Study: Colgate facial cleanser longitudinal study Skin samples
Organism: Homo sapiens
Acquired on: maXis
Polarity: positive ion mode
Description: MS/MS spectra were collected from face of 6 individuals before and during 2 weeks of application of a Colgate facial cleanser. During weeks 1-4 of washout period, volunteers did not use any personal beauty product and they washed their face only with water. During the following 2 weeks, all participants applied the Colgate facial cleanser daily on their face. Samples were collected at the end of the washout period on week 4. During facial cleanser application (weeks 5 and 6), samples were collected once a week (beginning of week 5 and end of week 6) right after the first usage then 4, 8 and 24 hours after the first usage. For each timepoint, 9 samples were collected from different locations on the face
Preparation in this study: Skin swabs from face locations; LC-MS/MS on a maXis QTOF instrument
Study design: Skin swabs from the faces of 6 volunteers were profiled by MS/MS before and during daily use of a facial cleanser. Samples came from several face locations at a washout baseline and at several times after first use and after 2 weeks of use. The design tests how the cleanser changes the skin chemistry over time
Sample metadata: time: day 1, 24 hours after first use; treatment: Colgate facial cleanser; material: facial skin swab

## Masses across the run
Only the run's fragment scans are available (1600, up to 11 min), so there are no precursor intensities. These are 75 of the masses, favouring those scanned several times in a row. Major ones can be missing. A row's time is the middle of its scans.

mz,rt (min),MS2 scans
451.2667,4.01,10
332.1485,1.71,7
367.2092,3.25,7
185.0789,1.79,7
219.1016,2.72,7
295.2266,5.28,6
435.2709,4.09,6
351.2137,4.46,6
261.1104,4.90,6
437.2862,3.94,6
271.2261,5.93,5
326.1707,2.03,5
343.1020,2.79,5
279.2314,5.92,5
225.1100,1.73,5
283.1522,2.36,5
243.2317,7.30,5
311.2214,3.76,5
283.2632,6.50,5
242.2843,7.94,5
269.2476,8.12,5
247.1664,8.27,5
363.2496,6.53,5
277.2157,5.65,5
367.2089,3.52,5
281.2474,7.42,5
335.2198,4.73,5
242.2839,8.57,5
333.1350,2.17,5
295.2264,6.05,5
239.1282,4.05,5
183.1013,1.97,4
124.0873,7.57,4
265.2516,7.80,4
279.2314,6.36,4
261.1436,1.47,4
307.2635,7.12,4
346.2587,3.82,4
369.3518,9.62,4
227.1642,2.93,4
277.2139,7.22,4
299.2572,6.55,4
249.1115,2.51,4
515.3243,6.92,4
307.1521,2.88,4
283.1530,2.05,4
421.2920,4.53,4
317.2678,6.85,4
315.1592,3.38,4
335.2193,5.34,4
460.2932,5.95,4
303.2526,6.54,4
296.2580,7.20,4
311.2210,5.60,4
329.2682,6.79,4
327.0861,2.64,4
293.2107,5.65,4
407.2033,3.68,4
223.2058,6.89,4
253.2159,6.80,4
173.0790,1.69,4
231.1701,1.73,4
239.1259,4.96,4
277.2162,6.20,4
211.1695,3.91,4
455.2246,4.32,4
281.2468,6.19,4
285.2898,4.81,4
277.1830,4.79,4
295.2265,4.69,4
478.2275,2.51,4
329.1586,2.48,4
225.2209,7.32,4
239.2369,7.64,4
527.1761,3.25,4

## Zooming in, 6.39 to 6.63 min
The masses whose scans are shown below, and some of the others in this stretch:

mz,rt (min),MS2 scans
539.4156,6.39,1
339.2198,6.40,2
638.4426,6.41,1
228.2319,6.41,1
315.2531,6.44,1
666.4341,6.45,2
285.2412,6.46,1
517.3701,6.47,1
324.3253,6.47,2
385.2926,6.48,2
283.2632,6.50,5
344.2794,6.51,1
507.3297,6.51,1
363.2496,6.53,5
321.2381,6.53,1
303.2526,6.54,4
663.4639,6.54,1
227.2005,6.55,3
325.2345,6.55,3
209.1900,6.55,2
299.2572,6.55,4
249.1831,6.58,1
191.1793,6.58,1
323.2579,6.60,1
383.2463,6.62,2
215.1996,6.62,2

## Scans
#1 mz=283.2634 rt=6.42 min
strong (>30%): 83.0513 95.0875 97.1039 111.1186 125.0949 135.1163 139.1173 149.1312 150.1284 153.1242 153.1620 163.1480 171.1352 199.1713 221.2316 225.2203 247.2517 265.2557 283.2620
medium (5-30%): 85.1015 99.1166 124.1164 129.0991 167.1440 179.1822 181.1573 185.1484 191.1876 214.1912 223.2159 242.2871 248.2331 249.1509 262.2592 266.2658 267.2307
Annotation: Tentative composition C18H35O2+. Much of the strong signal is not assigned to this ion.

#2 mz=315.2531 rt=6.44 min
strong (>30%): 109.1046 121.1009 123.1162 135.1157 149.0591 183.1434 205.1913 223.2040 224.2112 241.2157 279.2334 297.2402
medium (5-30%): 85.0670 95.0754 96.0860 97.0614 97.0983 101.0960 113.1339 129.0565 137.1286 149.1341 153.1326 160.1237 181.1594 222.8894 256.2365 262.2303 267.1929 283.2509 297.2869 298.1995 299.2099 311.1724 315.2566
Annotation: Likely the lipid MG 15:1 (C18H34O4, [M+H]+). Confidence 0.75.
Fragment ions:
- 297.2402: C18H33O3+ loss of H2O
- 279.2334: C18H31O2+ loss of 2 H2O
- 267.1929: C16H27O3+
- 241.2157: C15H29O2+ loss of C3H6O2
- 223.2040: C15H27O+ loss of C3H8O3
- 181.1594: C12H21O+ loss of C6H14O3
- 135.1157: C10H15+
- 123.1162: C9H15+ loss of C9H20O4
- 121.1009: C9H13+
- 101.0960: C6H13O+

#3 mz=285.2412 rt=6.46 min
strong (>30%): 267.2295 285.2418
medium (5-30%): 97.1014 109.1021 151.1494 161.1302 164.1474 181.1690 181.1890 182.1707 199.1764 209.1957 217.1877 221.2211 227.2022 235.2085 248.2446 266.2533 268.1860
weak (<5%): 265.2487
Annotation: Ion C17H33O3+, likely [M+H]+ of C17H32O3; structure open.

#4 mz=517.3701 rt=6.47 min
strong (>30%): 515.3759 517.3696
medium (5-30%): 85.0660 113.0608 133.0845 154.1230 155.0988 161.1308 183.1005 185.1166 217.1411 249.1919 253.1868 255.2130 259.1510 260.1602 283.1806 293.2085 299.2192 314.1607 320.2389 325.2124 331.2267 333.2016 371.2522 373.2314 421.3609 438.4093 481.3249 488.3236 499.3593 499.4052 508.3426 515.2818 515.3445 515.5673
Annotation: Ion formula C26H54NaO8+; adduct and structure open. Another ion of the same compound would help confirm this.

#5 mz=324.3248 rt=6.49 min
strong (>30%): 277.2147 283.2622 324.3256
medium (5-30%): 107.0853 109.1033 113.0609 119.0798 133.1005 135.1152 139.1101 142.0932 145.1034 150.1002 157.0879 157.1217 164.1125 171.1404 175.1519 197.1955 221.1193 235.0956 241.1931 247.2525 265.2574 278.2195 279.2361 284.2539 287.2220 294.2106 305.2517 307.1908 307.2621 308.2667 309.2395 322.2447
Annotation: Tentative composition C21H42NO+. This scan alone may not settle the call. Much of the strong signal is not assigned to this ion.

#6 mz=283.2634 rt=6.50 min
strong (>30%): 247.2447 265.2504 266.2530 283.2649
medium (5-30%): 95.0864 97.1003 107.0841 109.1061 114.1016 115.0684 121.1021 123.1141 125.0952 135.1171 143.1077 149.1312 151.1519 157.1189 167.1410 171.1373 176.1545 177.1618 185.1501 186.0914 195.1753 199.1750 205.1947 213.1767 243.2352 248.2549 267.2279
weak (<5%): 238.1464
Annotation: Ion formula C18H35O2+; adduct and structure open. Confidence 1.00.
Fragment ions:
- 283.2649: C18H35O2+ (precursor)
- 265.2504: C18H33O+ loss of H2O
- 205.1947: C15H25+
- 195.1753: C13H23O+ loss of C5H12O
- 171.1373: C10H19O2+ loss of C8H16
- 149.1312: C11H17+
- 143.1077: C8H15O2+ loss of C10H20
- 135.1171: C10H15+
- 125.0952: C8H13O+ loss of C10H22O
- 121.1021: C9H13+
- 107.0841: C8H11+
- 97.1003: C7H13+ loss of C11H22O2
- 95.0864: C7H11+ loss of C11H24O2

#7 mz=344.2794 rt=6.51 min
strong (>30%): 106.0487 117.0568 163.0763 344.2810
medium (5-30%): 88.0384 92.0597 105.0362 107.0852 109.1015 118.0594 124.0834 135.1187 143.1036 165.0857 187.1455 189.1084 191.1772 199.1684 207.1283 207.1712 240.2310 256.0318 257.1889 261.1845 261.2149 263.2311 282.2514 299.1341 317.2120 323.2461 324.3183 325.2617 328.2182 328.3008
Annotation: Tentative composition C19H38NO4+. Confidence 0.81.
Fragment ions:
- 344.2810: C19H38NO4+ (precursor)
- 240.2310: C15H30NO+ loss of C4H8O3
- 199.1684: C12H23O2+ loss of C7H15NO2
- 163.0763: C10H11O2+
- 109.1015: C8H13+
- 107.0852: C8H11+
- 106.0487: C3H8NO3+
- 88.0384: C3H6NO2+

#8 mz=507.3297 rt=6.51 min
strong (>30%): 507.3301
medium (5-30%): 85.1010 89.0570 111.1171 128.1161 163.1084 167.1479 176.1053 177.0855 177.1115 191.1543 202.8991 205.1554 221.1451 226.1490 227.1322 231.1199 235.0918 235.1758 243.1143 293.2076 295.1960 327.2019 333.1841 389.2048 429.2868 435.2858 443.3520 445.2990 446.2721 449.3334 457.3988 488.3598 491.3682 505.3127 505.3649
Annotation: Fragments with one fitting formula: 111.1171 C8H15+, 85.1010 C6H13+.

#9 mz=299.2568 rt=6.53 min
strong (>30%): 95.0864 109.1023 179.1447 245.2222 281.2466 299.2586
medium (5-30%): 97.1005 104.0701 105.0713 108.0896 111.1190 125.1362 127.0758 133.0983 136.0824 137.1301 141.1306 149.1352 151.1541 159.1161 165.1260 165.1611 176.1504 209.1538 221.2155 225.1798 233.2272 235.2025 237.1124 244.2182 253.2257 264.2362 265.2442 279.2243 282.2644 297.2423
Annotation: Ion formula C18H35O3+; adduct and structure open.

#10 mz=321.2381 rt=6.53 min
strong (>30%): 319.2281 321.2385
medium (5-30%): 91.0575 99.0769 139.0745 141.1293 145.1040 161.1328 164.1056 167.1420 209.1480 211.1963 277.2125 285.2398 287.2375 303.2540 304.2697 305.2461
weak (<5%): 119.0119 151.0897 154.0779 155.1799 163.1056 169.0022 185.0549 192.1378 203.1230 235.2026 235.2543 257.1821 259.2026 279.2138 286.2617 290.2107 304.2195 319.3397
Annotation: Tentative composition C18H34NaO3+. This scan alone may not settle the call.

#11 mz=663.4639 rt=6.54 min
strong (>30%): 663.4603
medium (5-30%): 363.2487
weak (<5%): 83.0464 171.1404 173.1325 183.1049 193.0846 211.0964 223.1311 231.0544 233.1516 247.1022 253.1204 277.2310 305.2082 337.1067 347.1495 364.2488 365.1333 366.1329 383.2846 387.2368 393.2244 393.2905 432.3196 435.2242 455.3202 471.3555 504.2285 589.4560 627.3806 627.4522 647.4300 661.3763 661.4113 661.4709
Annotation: Tentative composition C33H68NaO11+. Another ion of the same compound would help confirm this.

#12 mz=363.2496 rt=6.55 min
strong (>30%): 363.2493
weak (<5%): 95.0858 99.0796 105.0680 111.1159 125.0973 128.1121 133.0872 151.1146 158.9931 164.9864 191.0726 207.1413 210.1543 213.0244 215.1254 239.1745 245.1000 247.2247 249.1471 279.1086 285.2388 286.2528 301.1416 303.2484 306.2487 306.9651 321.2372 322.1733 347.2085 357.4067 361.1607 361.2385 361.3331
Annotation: Tentative composition C22H35O4+. This scan alone may not settle the call.

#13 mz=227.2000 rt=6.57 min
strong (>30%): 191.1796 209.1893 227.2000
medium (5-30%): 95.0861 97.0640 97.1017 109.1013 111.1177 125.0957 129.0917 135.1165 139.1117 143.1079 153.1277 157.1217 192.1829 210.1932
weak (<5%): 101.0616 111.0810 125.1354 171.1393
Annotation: Tentatively delta-Tetradecalactone, CCCCCCCCCC1CCCC(=O)O1 or a related isomer (C14H26O2, [M+H]+). Confidence 0.51.
Fragment ions:
- 227.2000: C14H27O2+ (precursor)
- 209.1893: C14H25O+ loss of H2O
- 191.1796: C14H23+ loss of 2 H2O
- 157.1217: C9H17O2+ loss of C5H10
- 153.1277: C10H17O+ loss of C4H10O
- 139.1117: C9H15O+ loss of C5H12O
- 129.0917: C7H13O2+ loss of C7H14
- 125.0957: C8H13O+ loss of C6H14O
- 111.1177: C8H15+ loss of C6H12O2
- 111.0810: C7H11O+ loss of C7H16O
- 109.1013: C8H13+ loss of C6H14O2
- 97.1017: C7H13+ loss of C7H14O2
- 97.0640: C6H9O+ loss of C8H18O
- 95.0861: C7H11+ loss of C7H16O2
Structure candidates for C14H26O2 [M+H]+, most likely first:
- delta-Tetradecalactone, CCCCCCCCCC1CCCC(=O)O1 0.36
- gamma-Tetradecalactone, CCCCCCCCCCC1CCC(=O)O1 0.07
- 8-heptyloxocan-2-one, CCCCCCCC1CCCCCC(=O)O1 0.04
- something else 0.53

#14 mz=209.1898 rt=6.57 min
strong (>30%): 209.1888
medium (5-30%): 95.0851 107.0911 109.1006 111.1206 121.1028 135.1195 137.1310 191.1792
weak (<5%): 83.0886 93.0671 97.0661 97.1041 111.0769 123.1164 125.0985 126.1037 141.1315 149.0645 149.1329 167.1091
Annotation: Elutes with scan 13, and the two masses fit one molecule, C14H26O2, as [M+H]+ there and [M+H-H2O]+ here. So this ion is probably C14H25O+.

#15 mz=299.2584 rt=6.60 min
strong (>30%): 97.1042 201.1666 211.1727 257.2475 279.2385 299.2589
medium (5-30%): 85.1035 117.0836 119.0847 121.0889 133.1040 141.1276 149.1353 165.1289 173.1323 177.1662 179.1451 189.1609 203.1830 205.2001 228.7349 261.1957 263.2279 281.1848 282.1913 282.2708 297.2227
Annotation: Tentative composition C18H35O3+. Much of the strong signal is not assigned to this ion.

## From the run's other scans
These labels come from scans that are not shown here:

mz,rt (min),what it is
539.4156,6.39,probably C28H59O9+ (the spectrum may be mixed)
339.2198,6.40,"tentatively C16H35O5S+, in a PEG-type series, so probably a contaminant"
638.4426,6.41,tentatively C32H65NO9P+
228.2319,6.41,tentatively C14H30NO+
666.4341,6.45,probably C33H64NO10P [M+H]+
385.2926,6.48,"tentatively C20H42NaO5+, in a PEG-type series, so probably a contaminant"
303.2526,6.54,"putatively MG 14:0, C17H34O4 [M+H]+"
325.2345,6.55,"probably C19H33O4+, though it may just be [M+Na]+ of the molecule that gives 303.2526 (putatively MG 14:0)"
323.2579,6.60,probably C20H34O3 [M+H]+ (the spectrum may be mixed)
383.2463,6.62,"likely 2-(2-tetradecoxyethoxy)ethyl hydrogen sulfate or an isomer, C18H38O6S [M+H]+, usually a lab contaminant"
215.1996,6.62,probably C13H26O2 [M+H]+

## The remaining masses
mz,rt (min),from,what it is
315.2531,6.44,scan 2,"likely MG 15:1, C18H34O4 [M+H]+"
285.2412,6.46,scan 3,probably C17H32O3 [M+H]+
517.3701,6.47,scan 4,"probably C26H54NaO8+, in a PEG-type series, so probably a contaminant"
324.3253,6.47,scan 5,tentatively C21H42NO+ (the spectrum may be mixed)
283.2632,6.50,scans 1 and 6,tentatively C18H35O2+ (the spectrum may be mixed)
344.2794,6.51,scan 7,tentatively C19H38NO4+
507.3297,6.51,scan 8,unlabelled
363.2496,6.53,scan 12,tentatively C22H35O4+
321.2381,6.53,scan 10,tentatively C18H34NaO3+
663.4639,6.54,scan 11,tentatively C33H68NaO11+
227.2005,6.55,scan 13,"tentatively delta-Tetradecalactone or an isomer, C14H26O2 [M+H]+"
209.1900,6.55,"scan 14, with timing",probably [M+H-H2O]+ of the molecule that gives 227.2005 (tentatively delta-Tetradecalactone or an isomer)
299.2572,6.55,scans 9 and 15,probably C18H35O3+
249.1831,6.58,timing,probably [M+Na]+ of the molecule that gives 227.2005 (tentatively delta-Tetradecalactone or an isomer)
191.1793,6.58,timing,probably [M+H-2H2O]+ of the molecule that gives 227.2005 (tentatively delta-Tetradecalactone or an isomer)

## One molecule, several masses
- At 6.55 min, 4 masses probably come from one molecule, tentatively delta-Tetradecalactone or an isomer (C14H26O2): 227.2005 [M+H]+, 249.1831 [M+Na]+, 209.1900 [M+H-H2O]+ and 191.1793 [M+H-2H2O]+.